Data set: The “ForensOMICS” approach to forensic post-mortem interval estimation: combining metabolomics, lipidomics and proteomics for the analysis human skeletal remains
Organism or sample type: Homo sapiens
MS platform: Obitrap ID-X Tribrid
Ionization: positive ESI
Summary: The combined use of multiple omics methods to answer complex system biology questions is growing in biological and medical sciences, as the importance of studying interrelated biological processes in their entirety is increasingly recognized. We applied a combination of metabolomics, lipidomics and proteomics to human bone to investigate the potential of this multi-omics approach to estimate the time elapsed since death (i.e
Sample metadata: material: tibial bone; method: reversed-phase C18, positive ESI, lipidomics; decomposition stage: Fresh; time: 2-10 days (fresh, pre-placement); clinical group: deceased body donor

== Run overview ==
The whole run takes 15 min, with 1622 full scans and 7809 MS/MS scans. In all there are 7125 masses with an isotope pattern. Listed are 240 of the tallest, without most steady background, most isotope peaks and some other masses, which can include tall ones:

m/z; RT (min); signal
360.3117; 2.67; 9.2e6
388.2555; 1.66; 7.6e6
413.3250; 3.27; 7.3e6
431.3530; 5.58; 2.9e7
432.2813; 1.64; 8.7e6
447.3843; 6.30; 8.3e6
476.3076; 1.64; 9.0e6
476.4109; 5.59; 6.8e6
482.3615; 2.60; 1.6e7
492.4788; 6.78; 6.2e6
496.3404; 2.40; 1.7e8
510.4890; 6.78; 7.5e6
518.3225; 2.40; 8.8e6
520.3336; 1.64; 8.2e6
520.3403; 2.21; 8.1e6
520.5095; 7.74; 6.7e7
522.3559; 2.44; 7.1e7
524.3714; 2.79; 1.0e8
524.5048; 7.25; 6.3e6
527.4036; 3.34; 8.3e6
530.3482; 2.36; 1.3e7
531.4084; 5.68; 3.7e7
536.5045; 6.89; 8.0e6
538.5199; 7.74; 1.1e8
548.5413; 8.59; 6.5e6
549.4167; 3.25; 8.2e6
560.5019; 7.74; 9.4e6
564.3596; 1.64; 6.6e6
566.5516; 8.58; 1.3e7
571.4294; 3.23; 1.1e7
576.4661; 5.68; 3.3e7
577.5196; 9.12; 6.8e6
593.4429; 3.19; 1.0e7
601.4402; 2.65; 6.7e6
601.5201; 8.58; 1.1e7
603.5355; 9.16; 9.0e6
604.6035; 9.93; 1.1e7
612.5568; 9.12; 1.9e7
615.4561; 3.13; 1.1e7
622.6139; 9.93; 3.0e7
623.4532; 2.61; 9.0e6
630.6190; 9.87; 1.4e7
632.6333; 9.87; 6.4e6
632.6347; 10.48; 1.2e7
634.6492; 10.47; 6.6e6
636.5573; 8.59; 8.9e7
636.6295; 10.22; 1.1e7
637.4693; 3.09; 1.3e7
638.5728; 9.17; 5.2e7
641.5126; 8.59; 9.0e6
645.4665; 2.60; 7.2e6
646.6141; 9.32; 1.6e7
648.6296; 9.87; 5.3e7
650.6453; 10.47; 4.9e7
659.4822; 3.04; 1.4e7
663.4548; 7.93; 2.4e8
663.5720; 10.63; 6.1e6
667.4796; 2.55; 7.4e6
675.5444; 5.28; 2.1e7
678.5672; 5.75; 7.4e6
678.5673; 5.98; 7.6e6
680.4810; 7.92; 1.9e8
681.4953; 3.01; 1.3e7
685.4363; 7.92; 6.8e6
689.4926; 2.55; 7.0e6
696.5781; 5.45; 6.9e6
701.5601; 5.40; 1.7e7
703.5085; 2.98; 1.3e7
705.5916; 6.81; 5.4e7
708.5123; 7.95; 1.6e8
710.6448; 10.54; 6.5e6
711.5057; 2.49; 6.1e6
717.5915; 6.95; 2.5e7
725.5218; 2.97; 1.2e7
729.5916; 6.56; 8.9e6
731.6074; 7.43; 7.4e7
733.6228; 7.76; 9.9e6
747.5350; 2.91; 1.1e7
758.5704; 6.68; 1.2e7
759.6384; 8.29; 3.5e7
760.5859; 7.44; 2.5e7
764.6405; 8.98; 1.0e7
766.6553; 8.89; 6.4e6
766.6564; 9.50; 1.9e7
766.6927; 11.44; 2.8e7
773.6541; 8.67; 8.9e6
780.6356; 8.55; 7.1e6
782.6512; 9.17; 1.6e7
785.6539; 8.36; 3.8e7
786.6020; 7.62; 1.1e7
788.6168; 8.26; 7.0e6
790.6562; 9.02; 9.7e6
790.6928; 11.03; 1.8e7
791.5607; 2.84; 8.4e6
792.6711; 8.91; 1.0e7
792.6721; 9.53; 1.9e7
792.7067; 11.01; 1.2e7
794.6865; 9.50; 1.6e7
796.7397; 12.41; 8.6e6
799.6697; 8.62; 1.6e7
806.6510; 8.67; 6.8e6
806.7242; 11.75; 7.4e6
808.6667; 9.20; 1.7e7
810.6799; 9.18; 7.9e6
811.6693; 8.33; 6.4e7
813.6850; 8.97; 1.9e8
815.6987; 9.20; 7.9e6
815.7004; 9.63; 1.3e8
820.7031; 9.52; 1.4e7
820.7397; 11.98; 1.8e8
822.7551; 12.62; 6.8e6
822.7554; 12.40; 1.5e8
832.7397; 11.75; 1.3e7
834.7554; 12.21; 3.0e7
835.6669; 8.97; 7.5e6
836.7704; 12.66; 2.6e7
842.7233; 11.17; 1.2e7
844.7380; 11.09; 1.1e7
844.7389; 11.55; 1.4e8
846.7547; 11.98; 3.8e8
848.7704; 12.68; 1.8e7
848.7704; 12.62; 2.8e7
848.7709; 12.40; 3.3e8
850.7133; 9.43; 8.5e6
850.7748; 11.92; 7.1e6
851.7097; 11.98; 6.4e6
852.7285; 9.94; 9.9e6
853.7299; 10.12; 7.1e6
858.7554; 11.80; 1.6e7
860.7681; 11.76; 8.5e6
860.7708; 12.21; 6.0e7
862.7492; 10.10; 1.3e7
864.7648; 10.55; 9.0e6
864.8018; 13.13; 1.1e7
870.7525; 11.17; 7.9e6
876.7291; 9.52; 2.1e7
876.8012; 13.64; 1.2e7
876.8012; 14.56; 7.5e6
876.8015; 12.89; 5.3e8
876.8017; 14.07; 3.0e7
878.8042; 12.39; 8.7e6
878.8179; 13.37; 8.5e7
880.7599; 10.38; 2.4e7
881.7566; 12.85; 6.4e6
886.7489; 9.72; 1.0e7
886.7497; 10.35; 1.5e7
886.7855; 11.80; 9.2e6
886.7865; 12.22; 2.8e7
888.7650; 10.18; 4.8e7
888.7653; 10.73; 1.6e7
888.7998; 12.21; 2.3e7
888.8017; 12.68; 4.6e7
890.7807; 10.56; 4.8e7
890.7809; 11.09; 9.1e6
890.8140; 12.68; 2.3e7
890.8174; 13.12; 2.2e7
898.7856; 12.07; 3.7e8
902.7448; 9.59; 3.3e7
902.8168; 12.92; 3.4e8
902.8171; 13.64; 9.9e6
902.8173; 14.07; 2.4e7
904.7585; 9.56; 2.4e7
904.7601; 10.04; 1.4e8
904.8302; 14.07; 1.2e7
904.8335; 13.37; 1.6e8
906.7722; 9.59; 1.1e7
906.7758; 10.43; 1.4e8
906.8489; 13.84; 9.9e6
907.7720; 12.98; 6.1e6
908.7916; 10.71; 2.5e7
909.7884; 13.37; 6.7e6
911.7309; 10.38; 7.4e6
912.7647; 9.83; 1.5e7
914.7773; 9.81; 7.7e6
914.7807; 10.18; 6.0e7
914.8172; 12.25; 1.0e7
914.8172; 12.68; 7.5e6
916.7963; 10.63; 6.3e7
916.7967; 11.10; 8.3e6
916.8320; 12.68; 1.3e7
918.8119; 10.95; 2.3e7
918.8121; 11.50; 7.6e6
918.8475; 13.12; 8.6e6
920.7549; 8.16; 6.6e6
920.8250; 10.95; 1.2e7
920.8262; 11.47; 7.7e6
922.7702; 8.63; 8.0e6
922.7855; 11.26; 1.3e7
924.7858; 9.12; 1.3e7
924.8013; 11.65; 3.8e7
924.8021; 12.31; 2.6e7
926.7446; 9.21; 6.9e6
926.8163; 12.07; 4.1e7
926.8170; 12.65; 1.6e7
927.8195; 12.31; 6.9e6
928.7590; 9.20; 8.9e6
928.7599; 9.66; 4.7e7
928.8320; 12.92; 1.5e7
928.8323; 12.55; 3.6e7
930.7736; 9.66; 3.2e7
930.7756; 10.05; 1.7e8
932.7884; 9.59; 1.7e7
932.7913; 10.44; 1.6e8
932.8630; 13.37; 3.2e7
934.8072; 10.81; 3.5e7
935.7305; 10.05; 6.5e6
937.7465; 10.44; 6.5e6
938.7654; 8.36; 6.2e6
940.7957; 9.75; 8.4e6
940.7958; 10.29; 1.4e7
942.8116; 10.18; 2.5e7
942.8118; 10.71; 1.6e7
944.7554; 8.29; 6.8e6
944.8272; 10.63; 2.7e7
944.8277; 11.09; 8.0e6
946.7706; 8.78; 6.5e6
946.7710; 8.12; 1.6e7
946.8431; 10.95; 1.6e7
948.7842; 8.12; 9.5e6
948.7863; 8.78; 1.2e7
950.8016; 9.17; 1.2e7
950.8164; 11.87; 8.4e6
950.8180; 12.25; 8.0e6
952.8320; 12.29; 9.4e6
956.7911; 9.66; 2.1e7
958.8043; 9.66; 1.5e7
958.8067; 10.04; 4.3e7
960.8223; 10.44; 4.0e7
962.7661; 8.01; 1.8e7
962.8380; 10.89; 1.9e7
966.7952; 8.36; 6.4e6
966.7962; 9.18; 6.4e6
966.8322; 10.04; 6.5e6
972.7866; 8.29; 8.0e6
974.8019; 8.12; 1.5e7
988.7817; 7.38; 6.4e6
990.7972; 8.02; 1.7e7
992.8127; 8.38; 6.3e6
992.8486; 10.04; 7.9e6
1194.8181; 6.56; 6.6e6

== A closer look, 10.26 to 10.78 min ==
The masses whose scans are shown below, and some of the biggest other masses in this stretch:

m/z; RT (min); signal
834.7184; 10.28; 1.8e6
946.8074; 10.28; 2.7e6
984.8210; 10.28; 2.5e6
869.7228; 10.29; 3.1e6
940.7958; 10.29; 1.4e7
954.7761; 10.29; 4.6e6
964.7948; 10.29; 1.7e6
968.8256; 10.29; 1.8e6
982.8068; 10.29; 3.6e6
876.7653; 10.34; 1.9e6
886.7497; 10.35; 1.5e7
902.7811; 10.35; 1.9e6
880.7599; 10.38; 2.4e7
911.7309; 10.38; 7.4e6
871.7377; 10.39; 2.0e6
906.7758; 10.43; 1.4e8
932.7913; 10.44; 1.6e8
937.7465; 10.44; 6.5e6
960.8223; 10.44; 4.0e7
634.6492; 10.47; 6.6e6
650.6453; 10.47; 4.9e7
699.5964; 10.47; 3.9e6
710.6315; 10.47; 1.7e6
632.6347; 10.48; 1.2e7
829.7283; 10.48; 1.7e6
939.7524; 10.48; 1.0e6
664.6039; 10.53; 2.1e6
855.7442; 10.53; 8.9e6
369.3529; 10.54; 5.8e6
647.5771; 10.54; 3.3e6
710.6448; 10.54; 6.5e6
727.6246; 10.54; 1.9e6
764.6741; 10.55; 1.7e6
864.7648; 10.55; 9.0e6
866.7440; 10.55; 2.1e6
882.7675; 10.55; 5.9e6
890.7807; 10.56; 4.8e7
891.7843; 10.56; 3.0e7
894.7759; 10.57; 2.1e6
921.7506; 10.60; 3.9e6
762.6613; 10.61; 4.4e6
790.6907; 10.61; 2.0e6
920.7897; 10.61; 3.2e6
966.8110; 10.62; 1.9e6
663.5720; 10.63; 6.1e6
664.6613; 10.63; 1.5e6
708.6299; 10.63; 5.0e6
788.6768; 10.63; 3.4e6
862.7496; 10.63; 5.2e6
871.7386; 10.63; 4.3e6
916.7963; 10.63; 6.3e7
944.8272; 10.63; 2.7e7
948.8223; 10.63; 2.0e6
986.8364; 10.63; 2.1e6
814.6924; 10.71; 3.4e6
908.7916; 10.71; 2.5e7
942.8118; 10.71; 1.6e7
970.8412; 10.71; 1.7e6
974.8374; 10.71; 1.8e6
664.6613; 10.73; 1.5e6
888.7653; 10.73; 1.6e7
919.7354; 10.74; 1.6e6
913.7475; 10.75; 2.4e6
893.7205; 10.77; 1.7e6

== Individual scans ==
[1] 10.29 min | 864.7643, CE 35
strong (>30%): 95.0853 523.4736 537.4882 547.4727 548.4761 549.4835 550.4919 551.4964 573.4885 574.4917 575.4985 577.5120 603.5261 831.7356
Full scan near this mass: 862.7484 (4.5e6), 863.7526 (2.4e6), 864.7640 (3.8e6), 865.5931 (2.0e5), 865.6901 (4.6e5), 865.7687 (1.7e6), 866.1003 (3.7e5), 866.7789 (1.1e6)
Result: Tentative composition C53H102NO7+.

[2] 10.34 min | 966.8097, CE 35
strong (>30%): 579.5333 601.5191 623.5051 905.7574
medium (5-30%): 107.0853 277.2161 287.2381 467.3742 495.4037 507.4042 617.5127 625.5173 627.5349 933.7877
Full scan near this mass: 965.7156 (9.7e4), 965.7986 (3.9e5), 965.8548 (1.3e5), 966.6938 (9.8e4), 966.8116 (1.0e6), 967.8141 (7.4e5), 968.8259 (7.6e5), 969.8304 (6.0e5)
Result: Fragments with one fitting formula: 107.0853 C8H11+. Formula: undetermined. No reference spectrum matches.

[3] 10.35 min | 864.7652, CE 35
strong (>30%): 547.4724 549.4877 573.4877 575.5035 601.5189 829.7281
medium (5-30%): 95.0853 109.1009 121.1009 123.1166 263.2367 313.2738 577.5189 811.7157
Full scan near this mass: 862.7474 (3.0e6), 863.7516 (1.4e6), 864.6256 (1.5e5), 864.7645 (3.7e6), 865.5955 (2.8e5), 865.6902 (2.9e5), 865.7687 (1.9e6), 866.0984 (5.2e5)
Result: Composition C53H102NO7+; not identified further. Confidence 0.96. Class: Glycerolipids.
Peak formulas, by exact mass: m/z 95.0853 C7H11+; m/z 109.1009 C8H13+; m/z 121.1009 C9H13+; m/z 123.1166 C9H15+; m/z 263.2367 C18H31O+; m/z 313.2738 C19H37O3+; m/z 547.4724 C35H63O4+; m/z 549.4877 C35H65O4+; m/z 575.5035 C37H67O4+; m/z 577.5189 C37H69O4+; m/z 811.7157 C53H95O5+ (loss of 2 H2O + NH3); m/z 829.7281 C53H97O6+ (loss of H2O + NH3)

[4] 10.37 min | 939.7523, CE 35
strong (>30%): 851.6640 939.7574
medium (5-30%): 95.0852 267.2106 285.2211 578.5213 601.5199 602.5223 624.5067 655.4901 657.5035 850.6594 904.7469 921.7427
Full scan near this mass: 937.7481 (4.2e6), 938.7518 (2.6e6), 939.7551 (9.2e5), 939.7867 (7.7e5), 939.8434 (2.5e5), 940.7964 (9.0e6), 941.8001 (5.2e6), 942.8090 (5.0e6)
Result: Tentative composition C57H102NaO8+. What was isolated is the M+2 isotope of that ion. The spectrum may be mixed.

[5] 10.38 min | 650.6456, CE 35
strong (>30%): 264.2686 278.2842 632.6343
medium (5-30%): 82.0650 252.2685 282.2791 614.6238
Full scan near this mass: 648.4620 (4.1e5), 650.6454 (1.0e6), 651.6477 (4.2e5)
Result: Lipid: Cer 42:1;O2 (C42H83NO3, [M+H]+).
Peak formulas, by exact mass: m/z 82.0650 C5H8N+; m/z 252.2685 C17H34N+; m/z 264.2686 C18H34N+; m/z 278.2842 C19H36N+; m/z 282.2791 C18H36NO+; m/z 614.6238 C42H80NO+ (loss of 2 H2O); m/z 632.6343 C42H82NO2+ (loss of H2O)

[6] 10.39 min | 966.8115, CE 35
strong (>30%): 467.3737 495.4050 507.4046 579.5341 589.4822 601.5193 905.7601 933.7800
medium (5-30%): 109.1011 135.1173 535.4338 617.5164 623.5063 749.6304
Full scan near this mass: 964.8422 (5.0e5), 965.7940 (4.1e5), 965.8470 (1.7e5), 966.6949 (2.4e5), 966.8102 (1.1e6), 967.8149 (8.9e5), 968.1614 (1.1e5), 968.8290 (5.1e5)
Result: Tentative composition C59H109NNaO7+. Another ion of the same compound would help confirm this. Confidence 0.56.
Peak formulas, by exact mass: m/z 109.1011 C8H13+; m/z 135.1173 C10H15+; m/z 467.3737 C28H51O5+; m/z 495.4050 C30H55O5+; m/z 507.4046 C31H55O5+; m/z 601.5193 C39H69O4+; m/z 749.6304 C46H85O7+

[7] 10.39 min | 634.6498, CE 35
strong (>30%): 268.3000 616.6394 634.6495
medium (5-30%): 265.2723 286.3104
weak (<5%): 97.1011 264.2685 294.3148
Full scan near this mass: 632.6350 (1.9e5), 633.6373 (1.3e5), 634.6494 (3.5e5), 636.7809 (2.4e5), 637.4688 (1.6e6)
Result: Composition C42H84NO2+; not identified further. Confidence 1.00.
Peak formulas, by exact mass: m/z 97.1011 C7H13+; m/z 264.2685 C18H34N+; m/z 268.3000 C18H38N+; m/z 286.3104 C18H40NO+; m/z 294.3148 C20H40N+; m/z 616.6394 C42H82NO+ (loss of H2O); m/z 634.6495 precursor

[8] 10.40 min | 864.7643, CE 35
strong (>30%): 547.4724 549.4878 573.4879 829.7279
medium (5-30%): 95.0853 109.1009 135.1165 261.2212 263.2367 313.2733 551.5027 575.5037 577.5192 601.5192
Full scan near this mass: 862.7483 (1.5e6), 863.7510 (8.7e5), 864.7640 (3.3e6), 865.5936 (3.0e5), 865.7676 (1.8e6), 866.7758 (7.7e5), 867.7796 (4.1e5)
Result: Composition C53H102NO7+; not identified further. Confidence 0.96. Class: Glycerolipids.
Peak formulas, by exact mass: m/z 95.0853 C7H11+; m/z 109.1009 C8H13+; m/z 135.1165 C10H15+; m/z 261.2212 C18H29O+; m/z 263.2367 C18H31O+; m/z 313.2733 C19H37O3+; m/z 547.4724 C35H63O4+; m/z 549.4878 C35H65O4+; m/z 551.5027 C35H67O4+; m/z 575.5037 C37H67O4+; m/z 577.5192 C37H69O4+; m/z 829.7279 C53H97O6+ (loss of H2O + NH3)

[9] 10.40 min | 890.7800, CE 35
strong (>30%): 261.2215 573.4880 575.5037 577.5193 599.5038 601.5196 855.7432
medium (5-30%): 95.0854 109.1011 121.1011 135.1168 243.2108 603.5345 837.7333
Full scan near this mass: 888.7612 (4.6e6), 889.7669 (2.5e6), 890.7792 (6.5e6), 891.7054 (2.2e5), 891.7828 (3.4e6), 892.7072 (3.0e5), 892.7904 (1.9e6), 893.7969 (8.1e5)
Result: C55H104NO7+; most likely C55H100O7 as [M+NH4]+. No structure assigned. Confidence 0.95.
Peak formulas, by exact mass: m/z 95.0854 C7H11+; m/z 109.1011 C8H13+; m/z 121.1011 C9H13+; m/z 135.1168 C10H15+; m/z 243.2108 C18H27+; m/z 261.2215 C18H29O+; m/z 573.4880 C37H65O4+; m/z 575.5037 C37H67O4+; m/z 577.5193 C37H69O4+; m/z 601.5196 C39H69O4+; m/z 603.5345 C39H71O4+; m/z 837.7333 C55H97O5+ (loss of 2 H2O + NH3); m/z 855.7432 C55H99O6+ (loss of H2O + NH3)

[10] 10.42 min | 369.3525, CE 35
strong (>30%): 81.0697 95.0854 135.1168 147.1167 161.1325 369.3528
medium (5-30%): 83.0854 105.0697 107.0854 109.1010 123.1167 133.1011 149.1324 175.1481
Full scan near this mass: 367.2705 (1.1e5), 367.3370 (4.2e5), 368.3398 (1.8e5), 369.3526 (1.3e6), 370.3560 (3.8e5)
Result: Composition C27H45+; not identified further. Confidence 1.00. Class: Steroids and steroid derivatives.
Peak formulas, by exact mass: m/z 81.0697 C6H9+; m/z 83.0854 C6H11+; m/z 95.0854 C7H11+; m/z 105.0697 C8H9+; m/z 107.0854 C8H11+; m/z 109.1010 C8H13+; m/z 123.1167 C9H15+; m/z 133.1011 C10H13+; m/z 135.1168 C10H15+; m/z 147.1167 C11H15+; m/z 149.1324 C11H17+; m/z 161.1325 C12H17+; m/z 175.1481 C13H19+ (loss of C14H26); m/z 369.3528 precursor

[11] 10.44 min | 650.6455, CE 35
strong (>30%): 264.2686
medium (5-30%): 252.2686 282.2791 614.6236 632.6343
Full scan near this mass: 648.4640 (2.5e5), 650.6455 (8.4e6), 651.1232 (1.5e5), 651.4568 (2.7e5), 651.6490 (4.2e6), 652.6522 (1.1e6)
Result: Cer 18:1;O2/24:0, C42H83NO3, [M+H]+; ceramide by its class-specific fragments.
Peak formulas, by exact mass: m/z 252.2686 C17H34N+; m/z 264.2686 C18H34N+; m/z 282.2791 C18H36NO+; m/z 614.6236 C42H80NO+ (loss of 2 H2O); m/z 632.6343 C42H82NO2+ (loss of H2O)

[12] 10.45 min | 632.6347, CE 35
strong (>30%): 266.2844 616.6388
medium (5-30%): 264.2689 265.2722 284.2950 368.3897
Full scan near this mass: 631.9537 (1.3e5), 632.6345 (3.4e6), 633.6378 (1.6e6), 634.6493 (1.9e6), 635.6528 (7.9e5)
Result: Comes out with scan 5, whose fragments include this mass, so it may be a piece formed before the scan. Going by this scan only: Composition C42H82NO2+; not identified further. Confidence 0.95.
Peak formulas, by exact mass: m/z 264.2689 C18H34N+; m/z 266.2844 C18H36N+; m/z 284.2950 C18H38NO+; m/z 368.3897 C24H50NO+

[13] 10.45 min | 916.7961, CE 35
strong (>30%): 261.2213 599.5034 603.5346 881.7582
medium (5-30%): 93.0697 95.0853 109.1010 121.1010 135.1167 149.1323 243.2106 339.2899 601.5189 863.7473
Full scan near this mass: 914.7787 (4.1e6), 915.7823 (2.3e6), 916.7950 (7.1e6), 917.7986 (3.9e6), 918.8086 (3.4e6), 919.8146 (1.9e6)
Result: Tentative: TG 54:4;O (C57H102O7, [M+NH4]+). Only the total of carbons and double bonds is known.
Peak formulas, by exact mass: m/z 135.1167 C10H15+; m/z 149.1323 C11H17+; m/z 243.2106 C18H27+; m/z 261.2213 C18H29O+; m/z 339.2899 C21H39O3+; m/z 599.5034 C39H67O4+; m/z 601.5189 C39H69O4+; m/z 863.7473 C57H99O5+ (loss of 2 H2O + NH3); m/z 881.7582 C57H101O6+ (loss of H2O + NH3)

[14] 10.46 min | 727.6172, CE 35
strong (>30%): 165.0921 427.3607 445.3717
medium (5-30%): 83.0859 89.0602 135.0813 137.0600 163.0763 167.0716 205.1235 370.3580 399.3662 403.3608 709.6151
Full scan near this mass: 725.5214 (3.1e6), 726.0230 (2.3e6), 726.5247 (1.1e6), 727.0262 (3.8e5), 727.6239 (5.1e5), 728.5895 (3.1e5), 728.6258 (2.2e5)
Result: Fragments with one fitting formula: 137.0600 C8H9O2+, 89.0602 C4H9O2+, 83.0859 C6H11+. Formula: undetermined. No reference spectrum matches.

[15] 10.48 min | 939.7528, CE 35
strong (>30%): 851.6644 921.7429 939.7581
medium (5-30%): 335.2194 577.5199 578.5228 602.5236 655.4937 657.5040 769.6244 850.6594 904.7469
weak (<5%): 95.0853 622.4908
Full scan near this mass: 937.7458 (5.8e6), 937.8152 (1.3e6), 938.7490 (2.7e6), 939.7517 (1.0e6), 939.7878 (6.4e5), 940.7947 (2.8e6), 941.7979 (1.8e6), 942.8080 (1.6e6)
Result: Tentative composition C57H102NaO8+. What was isolated is the M+2 isotope of that ion.

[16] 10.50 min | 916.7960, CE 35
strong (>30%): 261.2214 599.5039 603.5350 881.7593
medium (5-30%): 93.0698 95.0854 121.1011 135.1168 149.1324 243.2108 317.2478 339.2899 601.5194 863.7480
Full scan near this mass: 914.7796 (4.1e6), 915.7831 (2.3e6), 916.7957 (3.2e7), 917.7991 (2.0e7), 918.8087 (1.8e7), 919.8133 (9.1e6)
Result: Tentative: TG 54:4;O (C57H102O7, [M+NH4]+).
Peak formulas, by exact mass: m/z 135.1168 C10H15+; m/z 149.1324 C11H17+; m/z 243.2108 C18H27+; m/z 261.2214 C18H29O+; m/z 339.2899 C21H39O3+; m/z 599.5039 C39H67O4+; m/z 601.5194 C39H69O4+; m/z 863.7480 C57H99O5+ (loss of 2 H2O + NH3); m/z 881.7593 C57H101O6+ (loss of H2O + NH3)

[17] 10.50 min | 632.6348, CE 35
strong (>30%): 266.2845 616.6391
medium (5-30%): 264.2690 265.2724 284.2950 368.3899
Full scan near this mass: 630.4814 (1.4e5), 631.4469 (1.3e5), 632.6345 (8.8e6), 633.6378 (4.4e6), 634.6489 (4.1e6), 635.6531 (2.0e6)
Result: Elutes with scan 5, whose fragments include this mass, so it may be a piece formed before the scan. From this scan alone: Composition C42H82NO2+; not identified further. Confidence 0.95.
Peak formulas, by exact mass: m/z 264.2690 C18H34N+; m/z 266.2845 C18H36N+; m/z 284.2950 C18H38NO+; m/z 368.3899 C24H50NO+

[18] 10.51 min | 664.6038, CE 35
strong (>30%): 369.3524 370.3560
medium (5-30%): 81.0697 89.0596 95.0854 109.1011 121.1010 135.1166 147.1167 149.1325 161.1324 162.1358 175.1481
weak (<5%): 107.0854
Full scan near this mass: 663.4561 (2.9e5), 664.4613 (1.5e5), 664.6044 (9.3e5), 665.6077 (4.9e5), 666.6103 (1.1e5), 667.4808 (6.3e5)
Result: Lipid: CE 18:3 (C45H74O2, [M+NH4]+).
Peak formulas, by exact mass: m/z 81.0697 C6H9+; m/z 95.0854 C7H11+; m/z 107.0854 C8H11+; m/z 109.1011 C8H13+; m/z 121.1010 C9H13+; m/z 135.1166 C10H15+; m/z 147.1167 C11H15+; m/z 149.1325 C11H17+; m/z 161.1324 C12H17+; m/z 175.1481 C13H19+; m/z 369.3524 C27H45+

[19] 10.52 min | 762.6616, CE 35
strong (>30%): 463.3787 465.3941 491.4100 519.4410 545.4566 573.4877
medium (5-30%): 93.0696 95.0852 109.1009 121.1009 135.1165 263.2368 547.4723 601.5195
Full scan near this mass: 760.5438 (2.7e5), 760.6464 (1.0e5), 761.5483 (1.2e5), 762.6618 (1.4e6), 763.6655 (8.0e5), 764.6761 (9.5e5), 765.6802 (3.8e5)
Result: Level 3: TG 44:3 | C47H84O6 | [M+NH4]+.
Peak formulas, by exact mass: m/z 93.0696 C7H9+; m/z 95.0852 C7H11+; m/z 109.1009 C8H13+; m/z 121.1009 C9H13+; m/z 135.1165 C10H15+; m/z 263.2368 C18H31O+; m/z 463.3787 C29H51O4+; m/z 465.3941 C29H53O4+; m/z 491.4100 C31H55O4+; m/z 519.4410 C33H59O4+; m/z 545.4566 C35H61O4+; m/z 547.4723 C35H63O4+; m/z 573.4877 C37H65O4+ (loss of C10H23NO2); m/z 601.5195 C39H69O4+ (loss of C8H19NO2)

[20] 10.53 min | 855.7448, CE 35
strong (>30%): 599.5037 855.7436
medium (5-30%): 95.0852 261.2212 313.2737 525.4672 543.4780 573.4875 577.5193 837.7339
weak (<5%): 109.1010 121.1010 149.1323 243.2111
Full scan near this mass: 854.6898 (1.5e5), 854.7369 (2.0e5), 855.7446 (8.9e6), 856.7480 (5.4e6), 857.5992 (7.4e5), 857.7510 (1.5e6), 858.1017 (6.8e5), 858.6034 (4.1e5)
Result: Comes out with scan 9, and the two masses fit one molecule, C55H100O7, as [M+NH4]+ there and [M+H-H2O]+ here. That would make the ion C55H99O6+.
Peak formulas, by exact mass: m/z 95.0852 C7H11+; m/z 109.1010 C8H13+; m/z 121.1010 C9H13+; m/z 149.1323 C11H17+; m/z 243.2111 C18H27+; m/z 261.2212 C18H29O+; m/z 313.2737 C19H37O3+; m/z 525.4672 C36H61O2+; m/z 543.4780 C36H63O3+; m/z 573.4875 C37H65O4+; m/z 577.5193 C37H69O4+; m/z 599.5037 C39H67O4+; m/z 837.7339 C55H97O5+ (loss of H2O); m/z 855.7436 precursor

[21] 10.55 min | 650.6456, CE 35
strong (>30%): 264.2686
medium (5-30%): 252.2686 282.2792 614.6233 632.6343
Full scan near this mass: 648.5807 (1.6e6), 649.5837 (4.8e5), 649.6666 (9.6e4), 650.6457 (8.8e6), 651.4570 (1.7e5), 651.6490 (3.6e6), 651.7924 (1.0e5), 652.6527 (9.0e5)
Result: Cer 18:1;O2/24:0, C42H83NO3, [M+H]+; ceramide by its class-specific fragments.
Peak formulas, by exact mass: m/z 252.2686 C17H34N+; m/z 264.2686 C18H34N+; m/z 282.2792 C18H36NO+; m/z 614.6233 C42H80NO+ (loss of 2 H2O); m/z 632.6343 C42H82NO2+ (loss of H2O)

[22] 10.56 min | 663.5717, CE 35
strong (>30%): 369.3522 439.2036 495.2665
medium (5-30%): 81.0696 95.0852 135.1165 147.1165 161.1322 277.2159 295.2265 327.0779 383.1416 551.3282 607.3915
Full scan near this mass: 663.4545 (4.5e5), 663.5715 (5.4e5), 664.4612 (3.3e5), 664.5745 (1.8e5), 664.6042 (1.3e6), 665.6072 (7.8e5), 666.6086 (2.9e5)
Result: C45H75O3+; most likely C45H74O3 as [M+H]+. No structure assigned. Confidence 0.93. Class: Steroids and steroid derivatives.
Peak formulas, by exact mass: m/z 81.0696 C6H9+; m/z 95.0852 C7H11+; m/z 135.1165 C10H15+; m/z 147.1165 C11H15+; m/z 161.1322 C12H17+; m/z 277.2159 C18H29O2+; m/z 295.2265 C18H31O3+; m/z 369.3522 C27H45+

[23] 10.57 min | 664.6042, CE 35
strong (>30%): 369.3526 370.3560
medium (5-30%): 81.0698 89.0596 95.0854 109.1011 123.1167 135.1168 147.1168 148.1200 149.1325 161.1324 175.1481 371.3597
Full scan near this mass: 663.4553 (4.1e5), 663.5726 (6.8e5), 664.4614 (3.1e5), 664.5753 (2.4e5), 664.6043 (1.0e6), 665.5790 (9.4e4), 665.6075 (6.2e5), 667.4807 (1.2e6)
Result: Level 3: CE 18:3 | C45H74O2 | [M+NH4]+.
Peak formulas, by exact mass: m/z 81.0698 C6H9+; m/z 95.0854 C7H11+; m/z 109.1011 C8H13+; m/z 123.1167 C9H15+; m/z 135.1168 C10H15+; m/z 147.1168 C11H15+; m/z 149.1325 C11H17+; m/z 161.1324 C12H17+; m/z 175.1481 C13H19+; m/z 369.3526 C27H45+

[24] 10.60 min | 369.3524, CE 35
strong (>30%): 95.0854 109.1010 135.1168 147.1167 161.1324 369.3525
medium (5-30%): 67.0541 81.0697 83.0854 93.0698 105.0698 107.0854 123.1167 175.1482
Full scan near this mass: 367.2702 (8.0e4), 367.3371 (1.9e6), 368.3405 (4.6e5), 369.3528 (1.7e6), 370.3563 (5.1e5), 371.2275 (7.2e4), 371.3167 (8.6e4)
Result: Composition C27H45+; not identified further. Confidence 1.00. Class: Steroids and steroid derivatives.
Peak formulas, by exact mass: m/z 67.0541 C5H7+; m/z 81.0697 C6H9+; m/z 83.0854 C6H11+; m/z 93.0698 C7H9+; m/z 95.0854 C7H11+; m/z 105.0698 C8H9+; m/z 107.0854 C8H11+; m/z 109.1010 C8H13+; m/z 123.1167 C9H15+; m/z 135.1168 C10H15+; m/z 147.1167 C11H15+; m/z 161.1324 C12H17+; m/z 175.1482 C13H19+ (loss of C14H26); m/z 369.3525 precursor

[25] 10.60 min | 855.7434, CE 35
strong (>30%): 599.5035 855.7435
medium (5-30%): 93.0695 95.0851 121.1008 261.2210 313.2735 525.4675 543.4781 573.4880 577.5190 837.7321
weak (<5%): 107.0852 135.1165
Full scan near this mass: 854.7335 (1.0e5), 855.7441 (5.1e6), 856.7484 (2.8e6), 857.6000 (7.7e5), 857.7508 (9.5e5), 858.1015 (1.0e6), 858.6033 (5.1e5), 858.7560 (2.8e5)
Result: This mass peaks at the same time as that of scan 9, and the two masses fit one molecule, C55H100O7, as [M+NH4]+ there and [M+H-H2O]+ here. The ion is then C55H99O6+.
Peak formulas, by exact mass: m/z 93.0695 C7H9+; m/z 95.0851 C7H11+; m/z 107.0852 C8H11+; m/z 121.1008 C9H13+; m/z 135.1165 C10H15+; m/z 261.2210 C18H29O+; m/z 313.2735 C19H37O3+; m/z 525.4675 C36H61O2+; m/z 543.4781 C36H63O3+; m/z 573.4880 C37H65O4+; m/z 577.5190 C37H69O4+; m/z 599.5035 C39H67O4+; m/z 837.7321 C55H97O5+ (loss of H2O); m/z 855.7435 precursor

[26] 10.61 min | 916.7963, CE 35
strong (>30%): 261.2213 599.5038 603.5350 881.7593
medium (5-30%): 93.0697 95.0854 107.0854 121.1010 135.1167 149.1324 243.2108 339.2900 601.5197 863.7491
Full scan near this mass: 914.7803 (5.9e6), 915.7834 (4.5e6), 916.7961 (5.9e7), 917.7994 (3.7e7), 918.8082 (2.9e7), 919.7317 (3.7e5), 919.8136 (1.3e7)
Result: C57H102O7, [M+NH4]+: TG 54:4;O or an isomer (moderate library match).
Peak formulas, by exact mass: m/z 135.1167 C10H15+; m/z 149.1324 C11H17+; m/z 243.2108 C18H27+; m/z 261.2213 C18H29O+; m/z 339.2900 C21H39O3+; m/z 599.5038 C39H67O4+; m/z 601.5197 C39H69O4+; m/z 863.7491 C57H99O5+ (loss of 2 H2O + NH3); m/z 881.7593 C57H101O6+ (loss of H2O + NH3)

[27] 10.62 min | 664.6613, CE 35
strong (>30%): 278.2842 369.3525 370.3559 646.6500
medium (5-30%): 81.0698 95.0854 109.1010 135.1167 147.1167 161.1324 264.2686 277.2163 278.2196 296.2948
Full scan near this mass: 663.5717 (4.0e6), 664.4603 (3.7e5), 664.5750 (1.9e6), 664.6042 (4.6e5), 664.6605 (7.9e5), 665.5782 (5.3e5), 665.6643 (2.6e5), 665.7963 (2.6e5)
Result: C43H86NO3+; most likely C43H85NO3 as [M+H]+. No structure assigned. Confidence 0.92.
Peak formulas, by exact mass: m/z 81.0698 C6H9+; m/z 95.0854 C7H11+; m/z 109.1010 C8H13+; m/z 135.1167 C10H15+; m/z 147.1167 C11H15+; m/z 161.1324 C12H17+; m/z 264.2686 C18H34N+; m/z 277.2163 C18H29O2+; m/z 278.2842 C19H36N+; m/z 296.2948 C19H38NO+; m/z 646.6500 C43H84NO2+ (loss of H2O)

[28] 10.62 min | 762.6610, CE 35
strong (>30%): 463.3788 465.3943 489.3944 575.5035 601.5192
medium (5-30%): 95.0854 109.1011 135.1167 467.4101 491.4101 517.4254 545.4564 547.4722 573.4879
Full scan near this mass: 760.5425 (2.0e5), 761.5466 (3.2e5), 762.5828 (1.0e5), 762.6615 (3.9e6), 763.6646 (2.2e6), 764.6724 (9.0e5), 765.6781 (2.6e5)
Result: Lipid: TG 44:3 (C47H84O6, [M+NH4]+). Sum composition; the individual chains are not resolved.
Peak formulas, by exact mass: m/z 95.0854 C7H11+; m/z 109.1011 C8H13+; m/z 135.1167 C10H15+; m/z 463.3788 C29H51O4+; m/z 465.3943 C29H53O4+; m/z 467.4101 C29H55O4+; m/z 489.3944 C31H53O4+; m/z 491.4101 C31H55O4+; m/z 517.4254 C33H57O4+; m/z 545.4564 C35H61O4+; m/z 547.4722 C35H63O4+; m/z 573.4879 C37H65O4+ (loss of C10H23NO2); m/z 575.5035 C37H67O4+ (loss of C10H21NO2); m/z 601.5192 C39H69O4+ (loss of C8H19NO2)

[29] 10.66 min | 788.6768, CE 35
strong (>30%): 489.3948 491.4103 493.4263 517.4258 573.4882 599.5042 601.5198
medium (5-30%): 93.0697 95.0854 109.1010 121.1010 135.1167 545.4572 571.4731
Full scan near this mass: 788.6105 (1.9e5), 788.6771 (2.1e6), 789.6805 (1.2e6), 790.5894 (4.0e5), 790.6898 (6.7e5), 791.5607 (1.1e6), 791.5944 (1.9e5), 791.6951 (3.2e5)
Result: triacylglycerol; TG 46:4; C49H86O6; [M+NH4]+.
Peak formulas, by exact mass: m/z 93.0697 C7H9+; m/z 95.0854 C7H11+; m/z 109.1010 C8H13+; m/z 121.1010 C9H13+; m/z 135.1167 C10H15+; m/z 489.3948 C31H53O4+; m/z 491.4103 C31H55O4+; m/z 493.4263 C31H57O4+; m/z 517.4258 C33H57O4+; m/z 545.4572 C35H61O4+; m/z 571.4731 C37H63O4+; m/z 573.4882 C37H65O4+; m/z 599.5042 C39H67O4+ (loss of C10H23NO2); m/z 601.5198 C39H69O4+ (loss of C10H21NO2)

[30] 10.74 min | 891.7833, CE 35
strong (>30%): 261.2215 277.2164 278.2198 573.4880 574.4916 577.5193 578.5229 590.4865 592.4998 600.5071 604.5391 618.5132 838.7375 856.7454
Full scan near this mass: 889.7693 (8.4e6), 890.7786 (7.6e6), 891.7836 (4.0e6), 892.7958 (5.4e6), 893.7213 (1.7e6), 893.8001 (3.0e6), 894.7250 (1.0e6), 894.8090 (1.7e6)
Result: Composition C55H104NO7+; not identified further. What was isolated is the M+1 isotope of that ion.

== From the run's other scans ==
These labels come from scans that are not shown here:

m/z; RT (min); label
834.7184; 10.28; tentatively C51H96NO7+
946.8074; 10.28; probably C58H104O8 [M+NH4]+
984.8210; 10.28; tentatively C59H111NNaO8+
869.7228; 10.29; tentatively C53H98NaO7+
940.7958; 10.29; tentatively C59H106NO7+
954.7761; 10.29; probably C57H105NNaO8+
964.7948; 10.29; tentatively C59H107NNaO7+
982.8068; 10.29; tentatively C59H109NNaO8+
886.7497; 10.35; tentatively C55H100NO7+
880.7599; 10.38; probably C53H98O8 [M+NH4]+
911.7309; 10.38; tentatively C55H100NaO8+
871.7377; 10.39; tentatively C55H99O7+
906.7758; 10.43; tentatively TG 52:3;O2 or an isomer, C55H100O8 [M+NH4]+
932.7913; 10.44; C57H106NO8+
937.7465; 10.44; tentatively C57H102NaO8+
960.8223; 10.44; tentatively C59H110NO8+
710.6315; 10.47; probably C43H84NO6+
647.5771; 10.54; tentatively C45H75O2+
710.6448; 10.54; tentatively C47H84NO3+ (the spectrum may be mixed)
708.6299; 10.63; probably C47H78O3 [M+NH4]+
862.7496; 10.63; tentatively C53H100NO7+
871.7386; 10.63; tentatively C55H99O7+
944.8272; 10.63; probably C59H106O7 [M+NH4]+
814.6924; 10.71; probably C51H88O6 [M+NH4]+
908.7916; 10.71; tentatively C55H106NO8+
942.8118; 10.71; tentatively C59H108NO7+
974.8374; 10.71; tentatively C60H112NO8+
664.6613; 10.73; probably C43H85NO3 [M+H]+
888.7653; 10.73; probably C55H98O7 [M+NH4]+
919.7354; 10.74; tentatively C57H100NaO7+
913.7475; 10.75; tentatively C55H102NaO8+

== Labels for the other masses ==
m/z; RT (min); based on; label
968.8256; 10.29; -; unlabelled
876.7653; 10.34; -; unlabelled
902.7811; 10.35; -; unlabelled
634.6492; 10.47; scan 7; C42H84NO2+
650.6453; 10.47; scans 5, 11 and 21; Cer 42:1;O2, C42H83NO3 [M+H]+
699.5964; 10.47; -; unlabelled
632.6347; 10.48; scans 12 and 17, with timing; C42H82NO2+, probably an in-source fragment of the molecule that gives 650.6453 (Cer 42:1;O2)
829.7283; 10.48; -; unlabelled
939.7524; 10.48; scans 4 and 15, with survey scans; probably an isotope peak of 937.7465
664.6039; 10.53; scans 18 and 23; CE 18:3, C45H74O2 [M+NH4]+
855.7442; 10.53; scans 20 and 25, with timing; probably [M+H-H2O]+ of the molecule that gives 890.7807 (C55H100O7)
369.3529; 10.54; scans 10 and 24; C27H45+
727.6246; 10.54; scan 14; unlabelled
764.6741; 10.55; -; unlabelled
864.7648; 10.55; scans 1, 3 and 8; tentatively C53H102NO7+
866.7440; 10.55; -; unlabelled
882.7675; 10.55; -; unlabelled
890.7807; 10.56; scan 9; probably C55H100O7 [M+NH4]+
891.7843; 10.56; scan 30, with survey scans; probably an isotope peak of 890.7807
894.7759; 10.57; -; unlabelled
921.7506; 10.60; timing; probably [M+Na]+ of the molecule that gives 916.7963 (tentatively TG 54:4;O or an isomer)
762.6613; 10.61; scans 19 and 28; TG 44:3, C47H84O6 [M+NH4]+
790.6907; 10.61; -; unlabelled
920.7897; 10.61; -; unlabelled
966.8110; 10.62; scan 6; tentatively C59H109NNaO7+
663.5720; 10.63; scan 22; probably C45H74O3 [M+H]+
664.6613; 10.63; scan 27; probably C43H85NO3 [M+H]+
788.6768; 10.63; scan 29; TG 46:4, C49H86O6 [M+NH4]+
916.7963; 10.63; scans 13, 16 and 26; tentatively TG 54:4;O or an isomer, C57H102O7 [M+NH4]+
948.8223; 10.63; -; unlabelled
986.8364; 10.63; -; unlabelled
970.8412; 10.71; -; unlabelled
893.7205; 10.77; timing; probably [M+Na]+ of the molecule that gives 888.7653 (C55H98O7)

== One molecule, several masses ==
- At 10.47 min, 2 masses probably come from one molecule, Cer 42:1;O2 (C42H83NO3): 650.6453 [M+H]+ and 632.6347 fragment.
- At 10.56 min, 2 masses probably come from one molecule, C55H100O7: 890.7807 [M+NH4]+ and 855.7442 [M+H-H2O]+.
- At 10.63 min, 2 masses probably come from one molecule, tentatively TG 54:4;O or an isomer (C57H102O7): 916.7963 [M+NH4]+ and 921.7506 [M+Na]+.
- At 10.73 min, 2 masses probably come from one molecule, C55H98O7: 888.7653 [M+NH4]+ and 893.7205 [M+Na]+.